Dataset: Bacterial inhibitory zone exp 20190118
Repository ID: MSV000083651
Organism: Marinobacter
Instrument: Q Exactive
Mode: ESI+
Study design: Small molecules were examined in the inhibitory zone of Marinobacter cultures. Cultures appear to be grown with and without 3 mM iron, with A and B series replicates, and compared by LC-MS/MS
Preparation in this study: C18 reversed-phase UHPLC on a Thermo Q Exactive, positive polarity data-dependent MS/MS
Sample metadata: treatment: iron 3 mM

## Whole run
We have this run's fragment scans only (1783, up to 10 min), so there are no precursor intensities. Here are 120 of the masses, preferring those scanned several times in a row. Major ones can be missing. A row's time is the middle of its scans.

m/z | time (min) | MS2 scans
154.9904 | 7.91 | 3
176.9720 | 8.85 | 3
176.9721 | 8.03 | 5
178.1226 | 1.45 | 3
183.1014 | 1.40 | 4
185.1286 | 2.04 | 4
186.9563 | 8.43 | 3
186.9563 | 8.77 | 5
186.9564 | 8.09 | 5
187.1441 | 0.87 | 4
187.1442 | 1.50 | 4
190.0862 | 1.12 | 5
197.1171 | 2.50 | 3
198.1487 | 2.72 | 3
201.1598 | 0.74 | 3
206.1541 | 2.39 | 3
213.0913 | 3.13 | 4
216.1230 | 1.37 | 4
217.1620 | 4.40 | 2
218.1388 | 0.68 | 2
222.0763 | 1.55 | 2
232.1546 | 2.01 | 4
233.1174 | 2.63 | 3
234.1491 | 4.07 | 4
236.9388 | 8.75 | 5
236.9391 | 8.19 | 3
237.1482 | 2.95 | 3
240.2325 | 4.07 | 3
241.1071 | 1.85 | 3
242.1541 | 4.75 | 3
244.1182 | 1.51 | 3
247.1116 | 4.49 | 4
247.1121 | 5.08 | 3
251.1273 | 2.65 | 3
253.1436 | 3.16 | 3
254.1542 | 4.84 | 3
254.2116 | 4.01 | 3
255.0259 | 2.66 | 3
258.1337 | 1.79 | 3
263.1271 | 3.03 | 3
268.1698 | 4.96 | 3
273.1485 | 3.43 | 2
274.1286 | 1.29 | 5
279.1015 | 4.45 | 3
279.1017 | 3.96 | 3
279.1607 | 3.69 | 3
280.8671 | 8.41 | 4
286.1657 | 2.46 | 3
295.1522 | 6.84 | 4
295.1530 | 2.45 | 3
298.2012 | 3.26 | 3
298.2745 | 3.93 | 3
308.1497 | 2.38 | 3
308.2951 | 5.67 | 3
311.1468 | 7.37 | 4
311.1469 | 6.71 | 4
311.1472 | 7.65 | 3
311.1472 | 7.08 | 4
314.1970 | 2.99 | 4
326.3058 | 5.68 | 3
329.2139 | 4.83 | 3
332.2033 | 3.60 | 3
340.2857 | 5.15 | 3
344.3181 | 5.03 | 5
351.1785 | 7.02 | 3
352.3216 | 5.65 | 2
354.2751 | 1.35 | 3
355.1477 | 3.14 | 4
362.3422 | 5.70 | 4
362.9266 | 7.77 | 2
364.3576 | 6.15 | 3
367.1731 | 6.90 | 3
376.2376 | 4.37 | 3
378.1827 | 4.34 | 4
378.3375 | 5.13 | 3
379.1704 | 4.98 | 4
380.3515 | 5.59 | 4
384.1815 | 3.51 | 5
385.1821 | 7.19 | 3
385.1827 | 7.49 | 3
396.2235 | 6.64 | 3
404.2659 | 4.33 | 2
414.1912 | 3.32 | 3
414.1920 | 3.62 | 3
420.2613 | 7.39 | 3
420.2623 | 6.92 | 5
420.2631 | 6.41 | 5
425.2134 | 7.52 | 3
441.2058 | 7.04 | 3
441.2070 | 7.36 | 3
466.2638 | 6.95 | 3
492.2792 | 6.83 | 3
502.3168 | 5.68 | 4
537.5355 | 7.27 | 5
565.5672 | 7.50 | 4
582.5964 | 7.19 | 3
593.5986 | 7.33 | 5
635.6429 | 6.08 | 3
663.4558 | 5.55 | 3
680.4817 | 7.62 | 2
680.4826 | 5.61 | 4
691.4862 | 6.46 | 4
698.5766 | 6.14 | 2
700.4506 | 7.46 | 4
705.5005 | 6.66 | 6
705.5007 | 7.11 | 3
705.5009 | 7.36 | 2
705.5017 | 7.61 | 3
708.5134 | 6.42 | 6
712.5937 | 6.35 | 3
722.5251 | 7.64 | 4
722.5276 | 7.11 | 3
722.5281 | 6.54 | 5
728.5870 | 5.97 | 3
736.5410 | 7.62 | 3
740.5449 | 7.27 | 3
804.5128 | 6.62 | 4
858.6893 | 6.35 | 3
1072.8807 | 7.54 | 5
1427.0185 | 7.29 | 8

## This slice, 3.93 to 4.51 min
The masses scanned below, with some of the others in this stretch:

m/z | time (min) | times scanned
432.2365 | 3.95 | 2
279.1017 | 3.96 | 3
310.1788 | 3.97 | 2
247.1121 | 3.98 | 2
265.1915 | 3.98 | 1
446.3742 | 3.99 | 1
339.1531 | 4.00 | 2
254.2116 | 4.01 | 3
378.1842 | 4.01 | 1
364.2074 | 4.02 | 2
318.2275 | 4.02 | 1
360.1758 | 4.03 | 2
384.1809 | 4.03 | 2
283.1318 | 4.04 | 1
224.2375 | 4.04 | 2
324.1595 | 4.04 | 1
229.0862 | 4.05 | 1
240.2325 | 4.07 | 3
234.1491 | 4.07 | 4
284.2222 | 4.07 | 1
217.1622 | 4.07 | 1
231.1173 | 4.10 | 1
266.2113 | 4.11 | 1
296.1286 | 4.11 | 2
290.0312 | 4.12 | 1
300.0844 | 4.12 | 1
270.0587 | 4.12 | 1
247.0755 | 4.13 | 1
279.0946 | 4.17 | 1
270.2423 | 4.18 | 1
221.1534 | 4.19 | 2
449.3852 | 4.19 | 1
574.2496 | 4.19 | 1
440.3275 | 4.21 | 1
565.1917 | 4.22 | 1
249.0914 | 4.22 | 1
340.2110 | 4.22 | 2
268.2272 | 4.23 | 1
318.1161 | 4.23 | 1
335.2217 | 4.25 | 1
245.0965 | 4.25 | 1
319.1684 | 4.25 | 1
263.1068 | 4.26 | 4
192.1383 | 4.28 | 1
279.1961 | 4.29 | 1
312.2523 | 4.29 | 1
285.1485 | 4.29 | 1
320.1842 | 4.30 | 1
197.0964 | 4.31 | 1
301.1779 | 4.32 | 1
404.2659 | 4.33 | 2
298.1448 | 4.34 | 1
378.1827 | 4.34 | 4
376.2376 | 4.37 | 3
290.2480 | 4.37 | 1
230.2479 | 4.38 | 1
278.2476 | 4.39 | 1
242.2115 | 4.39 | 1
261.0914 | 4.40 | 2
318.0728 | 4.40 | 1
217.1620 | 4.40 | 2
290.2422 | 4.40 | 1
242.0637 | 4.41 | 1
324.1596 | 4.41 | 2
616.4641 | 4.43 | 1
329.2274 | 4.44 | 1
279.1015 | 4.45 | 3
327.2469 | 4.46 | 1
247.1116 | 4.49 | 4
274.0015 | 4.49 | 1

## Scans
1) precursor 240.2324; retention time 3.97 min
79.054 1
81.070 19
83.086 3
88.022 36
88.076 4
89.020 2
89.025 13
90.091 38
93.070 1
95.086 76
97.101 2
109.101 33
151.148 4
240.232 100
Ion C15H30NO+, likely [M+H]+ of C15H29NO; structure open. Estimated probability 0.78.
Peak formulas, by exact mass:
- 81.070 C6H9+
- 88.076 C4H10NO+
- 90.091 C4H12NO+
- 95.086 C7H11+
- 109.101 C8H13+
- 151.148 C11H19+ loss of C4H11NO
- 240.232 C15H30NO+ (precursor)

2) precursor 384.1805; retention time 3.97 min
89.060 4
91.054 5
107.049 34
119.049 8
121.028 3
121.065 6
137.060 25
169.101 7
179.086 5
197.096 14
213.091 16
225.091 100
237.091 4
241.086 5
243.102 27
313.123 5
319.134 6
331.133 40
Tentatively 2,6-bis[[2-hydroxy-3-(hydroxymethyl)phenyl]methyl]phenol, OCc1cccc(Cc2cccc(Cc3cccc(CO)c3O)c2O)c1O or a related isomer (C22H22O5, [M+NH4]+). Estimated probability 0.51.
Possible structures for C22H22O5 [M+NH4]+ (probability):
- 2,6-bis[[2-hydroxy-3-(hydroxymethyl)phenyl]methyl]phenol, OCc1cccc(Cc2cccc(Cc3cccc(CO)c3O)c2O)c1O 0.27
- none of these 0.73
Peak formulas, by exact mass:
- 91.054 C7H7+
- 107.049 C7H7O+
- 119.049 C8H7O+
- 121.065 C8H9O+
- 137.060 C8H9O2+
- 169.101 C13H13+
- 179.086 C14H11+
- 197.096 C14H13O+
- 213.091 C14H13O2+
- 225.091 C15H13O2+
- 241.086 C15H13O3+
- 243.102 C15H15O3+
- 313.123 C22H17O2+
- 319.134 C21H19O3+
- 331.133 C22H19O3+ loss of 2 H2O + NH3

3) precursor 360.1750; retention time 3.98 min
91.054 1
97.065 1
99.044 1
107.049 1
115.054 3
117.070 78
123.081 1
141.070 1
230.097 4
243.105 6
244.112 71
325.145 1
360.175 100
Ion C27H22N+, likely [M+H]+ of C27H21N; structure open. Estimated probability 0.74.
Peak formulas, by exact mass:
- 117.070 C9H9+
- 230.097 C17H12N+
- 244.112 C18H14N+
- 360.175 C27H22N+ (precursor)

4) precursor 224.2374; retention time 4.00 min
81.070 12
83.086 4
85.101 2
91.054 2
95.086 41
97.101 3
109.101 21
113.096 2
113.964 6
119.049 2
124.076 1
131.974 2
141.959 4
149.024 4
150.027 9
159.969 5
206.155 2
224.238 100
Ion formula C15H30N+; adduct and structure open. Estimated probability 1.00.
Peak formulas, by exact mass:
- 81.070 C6H9+
- 83.086 C6H11+
- 85.101 C6H13+
- 95.086 C7H11+
- 97.101 C7H13+
- 109.101 C8H13+
- 224.238 C15H30N+ (precursor)

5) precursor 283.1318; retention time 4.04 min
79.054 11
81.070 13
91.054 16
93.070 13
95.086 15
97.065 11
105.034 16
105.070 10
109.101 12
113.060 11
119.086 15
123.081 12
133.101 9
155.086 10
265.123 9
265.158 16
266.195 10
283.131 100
Ion formula probably C18H19O3+. Estimated probability 0.54.
Peak formulas, by exact mass:
- 79.054 C6H7+
- 81.070 C6H9+
- 91.054 C7H7+
- 93.070 C7H9+
- 95.086 C7H11+
- 97.065 C6H9O+
- 105.034 C7H5O+
- 105.070 C8H9+
- 109.101 C8H13+
- 113.060 C6H9O2+
- 119.086 C9H11+
- 133.101 C10H13+
- 155.086 C12H11+
- 265.123 C18H17O2+ loss of H2O
- 283.131 C18H19O3+ (precursor)

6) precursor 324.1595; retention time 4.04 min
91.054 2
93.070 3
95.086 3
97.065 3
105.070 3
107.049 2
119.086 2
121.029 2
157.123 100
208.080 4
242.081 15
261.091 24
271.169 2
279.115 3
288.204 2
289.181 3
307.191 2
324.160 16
Ranked ion formulas (unconfirmed): C20H22NO3+, score 0.68; C12H26N3O5S+, score 0.08. If right, neutral C20H21NO3, [M+H]+. Assuming C20H22NO3+: fragment formulas: 261.091 C18H13O2+, 242.081 C14H12NO3+.

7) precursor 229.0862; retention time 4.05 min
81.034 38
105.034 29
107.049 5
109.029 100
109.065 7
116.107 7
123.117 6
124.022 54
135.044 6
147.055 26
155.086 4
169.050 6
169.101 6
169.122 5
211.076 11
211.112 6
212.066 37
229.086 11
Ion C14H13O3+, likely [M+H]+ of C14H12O3; structure open. Estimated probability 0.77.
Peak formulas, by exact mass:
- 81.034 C5H5O+
- 105.034 C7H5O+
- 107.049 C7H7O+
- 109.029 C6H5O2+
- 109.065 C7H9O+
- 135.044 C8H7O2+ loss of C6H6O
- 155.086 C12H11+ loss of C2H2O3
- 211.076 C14H11O2+ loss of H2O
- 229.086 C14H13O3+ (precursor)

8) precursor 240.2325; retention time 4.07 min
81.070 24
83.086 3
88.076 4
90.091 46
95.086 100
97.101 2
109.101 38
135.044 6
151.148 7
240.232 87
Ion C15H30NO+, likely [M+H]+ of C15H29NO; structure open. Estimated probability 0.78.
Peak formulas, by exact mass:
- 81.070 C6H9+
- 90.091 C4H12NO+
- 95.086 C7H11+
- 109.101 C8H13+
- 151.148 C11H19+ loss of C4H11NO
- 240.232 C15H30NO+ (precursor)

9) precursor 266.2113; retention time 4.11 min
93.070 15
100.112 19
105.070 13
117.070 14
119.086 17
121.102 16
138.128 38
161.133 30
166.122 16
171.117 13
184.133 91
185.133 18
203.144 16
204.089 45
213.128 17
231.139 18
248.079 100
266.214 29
Ion formula C16H28NO2+; adduct and structure open. Estimated probability 1.00.
Peak formulas, by exact mass:
- 93.070 C7H9+
- 100.112 C6H14N+
- 105.070 C8H9+
- 117.070 C9H9+
- 119.086 C9H11+
- 121.102 C9H13+
- 138.128 C9H16N+
- 161.133 C12H17+
- 166.122 C10H16NO+
- 171.117 C13H15+
- 184.133 C10H18NO2+ loss of C6H10
- 185.133 C14H17+
- 203.144 C14H19O+
- 266.214 C16H28NO2+ (precursor)

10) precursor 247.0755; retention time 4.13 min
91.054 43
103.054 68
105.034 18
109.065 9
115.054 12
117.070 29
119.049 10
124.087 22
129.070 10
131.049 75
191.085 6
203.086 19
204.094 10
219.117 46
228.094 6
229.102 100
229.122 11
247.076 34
Mass differences fit CO2 to 203.086. Small ions: 115.054 C9H7+, 91.054 C7H7+. Possible markers: 91.054 (benzyl or tropylium).

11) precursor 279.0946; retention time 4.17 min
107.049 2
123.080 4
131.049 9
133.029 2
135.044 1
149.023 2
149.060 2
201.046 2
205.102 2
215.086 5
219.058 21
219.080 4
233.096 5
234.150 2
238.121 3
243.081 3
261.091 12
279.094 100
Ion formula probably C18H16OP+. A better scan would help confirm this.

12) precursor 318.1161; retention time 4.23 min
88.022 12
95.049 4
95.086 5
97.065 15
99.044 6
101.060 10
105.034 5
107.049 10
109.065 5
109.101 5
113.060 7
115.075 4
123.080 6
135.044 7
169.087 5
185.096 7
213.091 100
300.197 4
Ranked ion formulas (unconfirmed): C17H20NO3S+, score 0.60. If right, neutral C17H19NO3S, [M+H]+. Assuming C17H20NO3S+: assigned ions: 213.091 C14H13O2+, 185.096 C13H13O+, 169.087 C9H13O3+, 135.044 C8H7O2+, 113.060 C6H9O2+, 109.101 C8H13+, 109.065 C7H9O+, 107.049 C7H7O+, 105.034 C7H5O+, 101.060 C5H9O2+, 99.044 C5H7O2+, 97.065 C6H9O+, 95.086 C7H11+, 95.049 C6H7O+, 88.022 C3H6NS+.

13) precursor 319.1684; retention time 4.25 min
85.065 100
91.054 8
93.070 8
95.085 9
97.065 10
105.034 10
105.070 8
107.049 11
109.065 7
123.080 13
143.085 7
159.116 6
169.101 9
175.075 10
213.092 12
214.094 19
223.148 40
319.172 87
Ranked ion formulas (unconfirmed): C22H23O2+, score 0.59. If right, neutral C22H22O2, [M+H]+. Assuming C22H23O2+: assigned ions: 223.148 C17H19+, 213.092 C14H13O2+, 175.075 C11H11O2+, 169.101 C13H13+, 159.116 C12H15+, 143.085 C11H11+, 109.065 C7H9O+, 107.049 C7H7O+, 105.070 C8H9+, 105.034 C7H5O+, 97.065 C6H9O+, 95.085 C7H11+, 93.070 C7H9+, 91.054 C7H7+, 85.065 C5H9O+.

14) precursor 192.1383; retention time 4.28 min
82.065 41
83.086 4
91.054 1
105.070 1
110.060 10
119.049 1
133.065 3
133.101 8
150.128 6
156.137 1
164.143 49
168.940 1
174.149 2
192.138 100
Ion C12H18NO+, likely [M+H]+ of C12H17NO; structure open. Estimated probability 0.96.
Possible structures for C12H17NO [M+H]+ (probability):
- 5-cyclohexyl-1-methylpyrrole-2-carbaldehyde, Cn1c(C=O)ccc1C1CCCCC1 0.45
- 5-cyclohexyl-1-methylpyrrole-3-carbaldehyde, Cn1cc(C=O)cc1C1CCCCC1 0.11
- none of these 0.44
Peak formulas, by exact mass:
- 82.065 C5H8N+
- 83.086 C6H11+
- 110.060 C6H8NO+ loss of C6H10
- 133.065 C9H9O+ loss of C3H9N
- 133.101 C10H13+ loss of C2H5NO
- 150.128 C10H16N+ loss of C2H2O
- 164.143 C11H18N+ loss of CO
- 192.138 C12H18NO+ (precursor)

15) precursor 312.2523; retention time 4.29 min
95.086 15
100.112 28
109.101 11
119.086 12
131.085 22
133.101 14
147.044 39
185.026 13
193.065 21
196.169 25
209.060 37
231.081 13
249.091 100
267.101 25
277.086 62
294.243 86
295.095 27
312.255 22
Ion formula probably C18H34NO3+. The call may need more than this one scan.

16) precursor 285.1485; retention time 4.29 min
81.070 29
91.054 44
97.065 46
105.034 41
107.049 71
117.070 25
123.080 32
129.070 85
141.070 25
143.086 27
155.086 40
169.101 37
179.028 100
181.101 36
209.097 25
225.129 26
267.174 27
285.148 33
Ion formula probably C18H21O3+. Estimated probability 0.81.
Peak formulas, by exact mass:
- 81.070 C6H9+
- 91.054 C7H7+
- 97.065 C6H9O+
- 105.034 C7H5O+
- 107.049 C7H7O+
- 117.070 C9H9+
- 129.070 C10H9+
- 141.070 C11H9+
- 143.086 C11H11+
- 155.086 C12H11+
- 169.101 C13H13+
- 181.101 C14H13+
- 209.097 C15H13O+ loss of C3H8O2
- 225.129 C16H17O+ loss of C2H4O2
- 285.148 C18H21O3+ (precursor)

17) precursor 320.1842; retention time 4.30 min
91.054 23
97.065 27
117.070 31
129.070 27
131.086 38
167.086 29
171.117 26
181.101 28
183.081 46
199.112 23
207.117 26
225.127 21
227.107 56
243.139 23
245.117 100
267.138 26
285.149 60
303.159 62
Mass differences fit NH3 to 303.159, H2O + NH3 to 285.149. Small ions: 171.117 C13H15+, 131.086 C10H11+, 129.070 C10H9+, 117.070 C9H9+, 91.054 C7H7+. Possible markers: 91.054 (benzyl or tropylium). Ranked ion formulas (unconfirmed): C18H26NO4+, score 0.39.

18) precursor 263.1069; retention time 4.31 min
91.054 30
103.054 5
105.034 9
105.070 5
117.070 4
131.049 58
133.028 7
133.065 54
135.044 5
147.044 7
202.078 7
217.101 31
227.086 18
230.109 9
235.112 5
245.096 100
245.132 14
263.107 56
Ion formula C18H15O2+; adduct and structure open. Estimated probability 1.00.
Peak formulas, by exact mass:
- 91.054 C7H7+
- 103.054 C8H7+
- 105.034 C7H5O+
- 105.070 C8H9+
- 131.049 C9H7O+
- 133.028 C8H5O2+
- 133.065 C9H9O+
- 135.044 C8H7O2+
- 147.044 C9H7O2+
- 217.101 C17H13+ loss of CH2O2
- 227.086 C18H11+ loss of 2 H2O
- 235.112 C17H15O+ loss of CO
- 245.096 C18H13O+ loss of H2O
- 263.107 C18H15O2+ (precursor)

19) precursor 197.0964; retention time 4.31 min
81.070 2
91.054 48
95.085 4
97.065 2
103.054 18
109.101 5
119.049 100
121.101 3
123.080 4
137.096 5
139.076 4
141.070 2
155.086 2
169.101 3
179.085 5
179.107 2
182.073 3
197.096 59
Ion formula C14H13O+; adduct and structure open. Estimated probability 1.00.
Peak formulas, by exact mass:
- 91.054 C7H7+
- 103.054 C8H7+ loss of C6H6O
- 119.049 C8H7O+ loss of C6H6
- 179.085 C14H11+ loss of H2O
- 197.096 C14H13O+ (precursor)

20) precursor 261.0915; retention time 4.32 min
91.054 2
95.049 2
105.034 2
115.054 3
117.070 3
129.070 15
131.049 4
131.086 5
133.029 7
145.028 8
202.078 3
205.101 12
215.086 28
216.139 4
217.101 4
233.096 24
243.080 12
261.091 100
Ion formula probably C18H13O2+. Estimated probability 0.63.
Peak formulas, by exact mass:
- 91.054 C7H7+
- 95.049 C6H7O+
- 105.034 C7H5O+
- 115.054 C9H7+
- 129.070 C10H9+
- 131.049 C9H7O+
- 133.029 C8H5O2+
- 145.028 C9H5O2+
- 202.078 C16H10+•
- 205.101 C16H13+ loss of C2O2
- 215.086 C17H11+ loss of CH2O2
- 217.101 C17H13+ loss of CO2
- 233.096 C17H13O+ loss of CO
- 243.080 C18H11O+ loss of H2O
- 261.091 C18H13O2+ (precursor)

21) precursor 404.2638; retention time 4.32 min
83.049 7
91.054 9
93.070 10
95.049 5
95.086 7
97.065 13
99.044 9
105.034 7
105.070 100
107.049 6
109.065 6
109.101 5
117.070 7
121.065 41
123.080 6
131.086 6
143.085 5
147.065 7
Ion C20H38NO7+, likely [M+NH4]+ of C20H34O7; structure open. Estimated probability 0.78.
Peak formulas, by exact mass:
- 83.049 C5H7O+
- 91.054 C7H7+
- 93.070 C7H9+
- 95.049 C6H7O+
- 95.086 C7H11+
- 97.065 C6H9O+
- 99.044 C5H7O2+
- 105.034 C7H5O+
- 105.070 C8H9+
- 107.049 C7H7O+
- 109.065 C7H9O+
- 109.101 C8H13+
- 117.070 C9H9+
- 121.065 C8H9O+
- 131.086 C10H11+
- 143.085 C11H11+
- 147.065 C6H11O4+

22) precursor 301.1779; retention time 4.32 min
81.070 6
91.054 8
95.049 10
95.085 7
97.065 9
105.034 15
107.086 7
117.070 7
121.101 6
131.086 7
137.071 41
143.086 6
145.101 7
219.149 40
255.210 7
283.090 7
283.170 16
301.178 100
Ion formula probably C19H25O3+. A better scan would help confirm this. Estimated probability 0.63.
Peak formulas, by exact mass:
- 81.070 C6H9+
- 91.054 C7H7+
- 95.049 C6H7O+
- 95.085 C7H11+
- 97.065 C6H9O+
- 105.034 C7H5O+
- 107.086 C8H11+
- 117.070 C9H9+
- 121.101 C9H13+
- 131.086 C10H11+
- 143.086 C11H11+
- 145.101 C11H13+
- 283.170 C19H23O2+ loss of H2O
- 301.178 C19H25O3+ (precursor)

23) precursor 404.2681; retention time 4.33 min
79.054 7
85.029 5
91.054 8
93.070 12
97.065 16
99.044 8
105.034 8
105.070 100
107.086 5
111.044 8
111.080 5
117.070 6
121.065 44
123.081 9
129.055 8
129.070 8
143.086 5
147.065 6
Ion C20H38NO7+, likely [M+NH4]+ of C20H34O7; structure open. Estimated probability 0.78.
Peak formulas, by exact mass:
- 79.054 C6H7+
- 85.029 C4H5O2+
- 91.054 C7H7+
- 93.070 C7H9+
- 97.065 C6H9O+
- 99.044 C5H7O2+
- 105.034 C7H5O+
- 105.070 C8H9+
- 107.086 C8H11+
- 111.044 C6H7O2+
- 111.080 C7H11O+
- 117.070 C9H9+
- 121.065 C8H9O+
- 129.055 C6H9O3+
- 129.070 C10H9+
- 143.086 C11H11+
- 147.065 C6H11O4+

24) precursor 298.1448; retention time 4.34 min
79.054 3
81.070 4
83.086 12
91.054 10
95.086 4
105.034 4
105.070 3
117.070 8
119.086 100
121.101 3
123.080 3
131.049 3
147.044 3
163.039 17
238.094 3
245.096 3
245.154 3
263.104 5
Ion C18H20NO3+, likely [M+NH4]+ of C18H16O3; structure open. Estimated probability 0.84.
Peak formulas, by exact mass:
- 83.086 C6H11+
- 91.054 C7H7+
- 117.070 C9H9+
- 119.086 C9H11+
- 163.039 C9H7O3+

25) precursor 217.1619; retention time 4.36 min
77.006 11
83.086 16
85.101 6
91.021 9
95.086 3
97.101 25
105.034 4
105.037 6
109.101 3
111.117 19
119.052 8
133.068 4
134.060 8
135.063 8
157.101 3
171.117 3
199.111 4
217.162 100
Ion C12H25OS+, likely [M+H]+ of C12H24OS; structure open. Estimated probability 0.94.
Peak formulas, by exact mass:
- 77.006 C2H5OS+
- 83.086 C6H11+
- 85.101 C6H13+
- 91.021 C3H7OS+
- 95.086 C7H11+
- 97.101 C7H13+
- 105.037 C4H9OS+
- 109.101 C8H13+
- 111.117 C8H15+
- 119.052 C5H11OS+ loss of C7H14
- 133.068 C6H13OS+ loss of C6H12
- 217.162 C12H25OS+ (precursor)

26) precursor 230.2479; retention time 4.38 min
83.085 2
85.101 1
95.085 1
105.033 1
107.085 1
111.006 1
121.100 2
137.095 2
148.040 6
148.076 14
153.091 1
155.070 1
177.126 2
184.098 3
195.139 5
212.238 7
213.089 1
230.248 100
Ion formula probably C14H32NO+.

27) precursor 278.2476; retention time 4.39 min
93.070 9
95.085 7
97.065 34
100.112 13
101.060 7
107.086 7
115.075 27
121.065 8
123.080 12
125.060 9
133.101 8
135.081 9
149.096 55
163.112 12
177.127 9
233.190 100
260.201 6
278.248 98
Ion formula C18H32NO+; adduct and structure open. Estimated probability 0.99.
Peak formulas, by exact mass:
- 93.070 C7H9+
- 95.085 C7H11+
- 97.065 C6H9O+
- 100.112 C6H14N+
- 107.086 C8H11+
- 121.065 C8H9O+
- 133.101 C10H13+
- 135.081 C9H11O+
- 149.096 C10H13O+
- 163.112 C11H15O+
- 177.127 C12H17O+
- 233.190 C16H25O+ loss of C2H7N
- 278.248 C18H32NO+ (precursor)

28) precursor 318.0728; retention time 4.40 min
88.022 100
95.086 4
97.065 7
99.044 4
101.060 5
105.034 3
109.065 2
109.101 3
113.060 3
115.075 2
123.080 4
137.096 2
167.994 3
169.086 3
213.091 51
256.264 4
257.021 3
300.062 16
Ion formula probably C15H16N3OS2+. Estimated probability 0.57.
Peak formulas, by exact mass:
- 88.022 C3H6NS+
- 97.065 C6H9O+
- 213.091 C12H11N3O+•
- 300.062 C15H14N3S2+ loss of H2O

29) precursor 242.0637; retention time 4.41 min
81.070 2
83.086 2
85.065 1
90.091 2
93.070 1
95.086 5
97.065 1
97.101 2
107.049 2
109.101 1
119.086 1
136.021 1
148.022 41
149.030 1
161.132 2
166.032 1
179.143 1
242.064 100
Ion C14H12NOS+, likely [M+H]+ of C14H11NOS; structure open. Estimated probability 0.71.
Possible structures for C14H11NOS [M+H]+ (probability):
- 5-(phenoxymethyl)-1,3-benzothiazole, c1ccc(OCc2ccc3scnc3c2)cc1 0.14
- 6-(phenoxymethyl)-1,3-benzothiazole, c1ccc(OCc2ccc3ncsc3c2)cc1 0.09
- 4-(1,3-benzothiazol-2-ylmethyl)phenol, Oc1ccc(Cc2nc3ccccc3s2)cc1 0.07
- 2-(phenoxymethyl)-1,3-benzothiazole, c1ccc(OCc2nc3ccccc3s2)cc1 0.05
- 3-(1,3-benzothiazol-2-ylmethyl)phenol, Oc1cccc(Cc2nc3ccccc3s2)c1 0.04
- none of these 0.61
Peak formulas, by exact mass:
- 107.049 C7H7O+
- 148.022 C8H6NS+ loss of C6H6O
- 242.064 C14H12NOS+ (precursor)

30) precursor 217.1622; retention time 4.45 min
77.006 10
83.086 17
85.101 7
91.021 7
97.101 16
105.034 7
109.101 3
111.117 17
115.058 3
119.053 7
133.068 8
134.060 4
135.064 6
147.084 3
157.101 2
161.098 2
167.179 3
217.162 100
Ion C12H25OS+, likely [M+H]+ of C12H24OS; structure open. Estimated probability 0.95.
Peak formulas, by exact mass:
- 77.006 C2H5OS+
- 83.086 C6H11+
- 85.101 C6H13+
- 91.021 C3H7OS+
- 97.101 C7H13+
- 109.101 C8H13+
- 111.117 C8H15+
- 115.058 C6H11S+
- 119.053 C5H11OS+ loss of C7H14
- 133.068 C6H13OS+ loss of C6H12
- 147.084 C7H15OS+ loss of C5H10
- 161.098 C8H17OS+ loss of C4H8
- 167.179 C12H23+ loss of H2OS
- 217.162 C12H25OS+ (precursor)

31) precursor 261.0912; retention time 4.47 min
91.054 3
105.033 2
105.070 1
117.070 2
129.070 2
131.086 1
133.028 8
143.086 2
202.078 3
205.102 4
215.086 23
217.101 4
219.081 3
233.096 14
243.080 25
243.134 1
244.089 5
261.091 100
Ion formula probably C18H13O2+. Estimated probability 0.63.
Peak formulas, by exact mass:
- 91.054 C7H7+
- 105.033 C7H5O+
- 129.070 C10H9+
- 133.028 C8H5O2+
- 205.102 C16H13+ loss of C2O2
- 215.086 C17H11+ loss of CH2O2
- 217.101 C17H13+ loss of CO2
- 219.081 C16H11O+ loss of C2H2O
- 233.096 C17H13O+ loss of CO
- 243.080 C18H11O+ loss of H2O
- 244.089 C18H12O+•
- 261.091 C18H13O2+ (precursor)

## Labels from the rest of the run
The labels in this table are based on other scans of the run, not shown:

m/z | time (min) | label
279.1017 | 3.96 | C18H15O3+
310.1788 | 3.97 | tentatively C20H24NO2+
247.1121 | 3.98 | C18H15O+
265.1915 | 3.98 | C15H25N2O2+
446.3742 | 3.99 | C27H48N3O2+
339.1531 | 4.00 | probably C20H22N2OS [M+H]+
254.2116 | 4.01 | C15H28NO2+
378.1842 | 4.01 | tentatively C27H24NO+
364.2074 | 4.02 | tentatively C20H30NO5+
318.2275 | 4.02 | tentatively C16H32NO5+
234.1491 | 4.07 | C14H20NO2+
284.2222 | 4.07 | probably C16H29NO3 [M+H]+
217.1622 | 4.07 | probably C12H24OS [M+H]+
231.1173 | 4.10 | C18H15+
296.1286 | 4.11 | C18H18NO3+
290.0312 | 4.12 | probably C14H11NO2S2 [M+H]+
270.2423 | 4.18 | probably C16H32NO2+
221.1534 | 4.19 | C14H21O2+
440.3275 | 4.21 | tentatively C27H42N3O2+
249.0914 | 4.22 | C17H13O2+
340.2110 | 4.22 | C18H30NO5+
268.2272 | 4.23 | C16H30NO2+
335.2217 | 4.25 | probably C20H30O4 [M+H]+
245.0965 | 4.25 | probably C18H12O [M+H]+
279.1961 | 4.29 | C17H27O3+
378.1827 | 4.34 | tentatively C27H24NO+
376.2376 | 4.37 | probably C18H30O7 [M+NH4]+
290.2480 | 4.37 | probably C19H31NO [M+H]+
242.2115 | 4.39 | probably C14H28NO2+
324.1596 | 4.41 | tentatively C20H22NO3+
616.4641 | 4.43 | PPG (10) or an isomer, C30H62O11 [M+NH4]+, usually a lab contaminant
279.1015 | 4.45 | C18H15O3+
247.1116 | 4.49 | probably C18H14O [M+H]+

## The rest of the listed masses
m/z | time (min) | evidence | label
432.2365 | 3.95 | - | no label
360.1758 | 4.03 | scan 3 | probably C27H21N [M+H]+
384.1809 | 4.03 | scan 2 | tentatively 2,6-bis[[2-hydroxy-3-(hydroxymethyl)phenyl]methyl]phenol or an isomer, C22H22O5 [M+NH4]+
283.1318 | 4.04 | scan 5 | tentatively C18H19O3+
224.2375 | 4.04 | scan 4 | C15H30N+
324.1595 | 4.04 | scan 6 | no label
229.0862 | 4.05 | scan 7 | probably C14H12O3 [M+H]+
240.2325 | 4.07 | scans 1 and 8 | probably C15H29NO [M+H]+
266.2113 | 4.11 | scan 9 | C16H28NO2+
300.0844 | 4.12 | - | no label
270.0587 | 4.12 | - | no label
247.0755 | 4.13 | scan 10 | no label
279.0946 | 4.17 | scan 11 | tentatively C18H16OP+
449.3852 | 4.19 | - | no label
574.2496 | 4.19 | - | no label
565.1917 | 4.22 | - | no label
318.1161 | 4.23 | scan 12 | no label
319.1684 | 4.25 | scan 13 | no label
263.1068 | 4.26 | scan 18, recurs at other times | C18H15O2+ (perhaps background, or a peak's tail)
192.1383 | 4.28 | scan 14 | probably C12H17NO [M+H]+
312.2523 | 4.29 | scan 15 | tentatively C18H34NO3+
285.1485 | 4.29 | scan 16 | tentatively C18H21O3+
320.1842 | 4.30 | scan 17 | no label
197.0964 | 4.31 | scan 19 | C14H13O+
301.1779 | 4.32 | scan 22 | tentatively C19H25O3+
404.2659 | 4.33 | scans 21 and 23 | probably C20H34O7 [M+NH4]+
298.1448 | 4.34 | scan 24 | probably C18H16O3 [M+NH4]+
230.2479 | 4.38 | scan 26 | tentatively C14H32NO+
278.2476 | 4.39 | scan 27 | C18H32NO+
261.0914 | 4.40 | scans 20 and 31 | tentatively C18H13O2+
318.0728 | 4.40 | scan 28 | tentatively C15H16N3OS2+
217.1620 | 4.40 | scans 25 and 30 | probably C12H24OS [M+H]+
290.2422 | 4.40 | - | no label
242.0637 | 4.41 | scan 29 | probably C14H11NOS [M+H]+
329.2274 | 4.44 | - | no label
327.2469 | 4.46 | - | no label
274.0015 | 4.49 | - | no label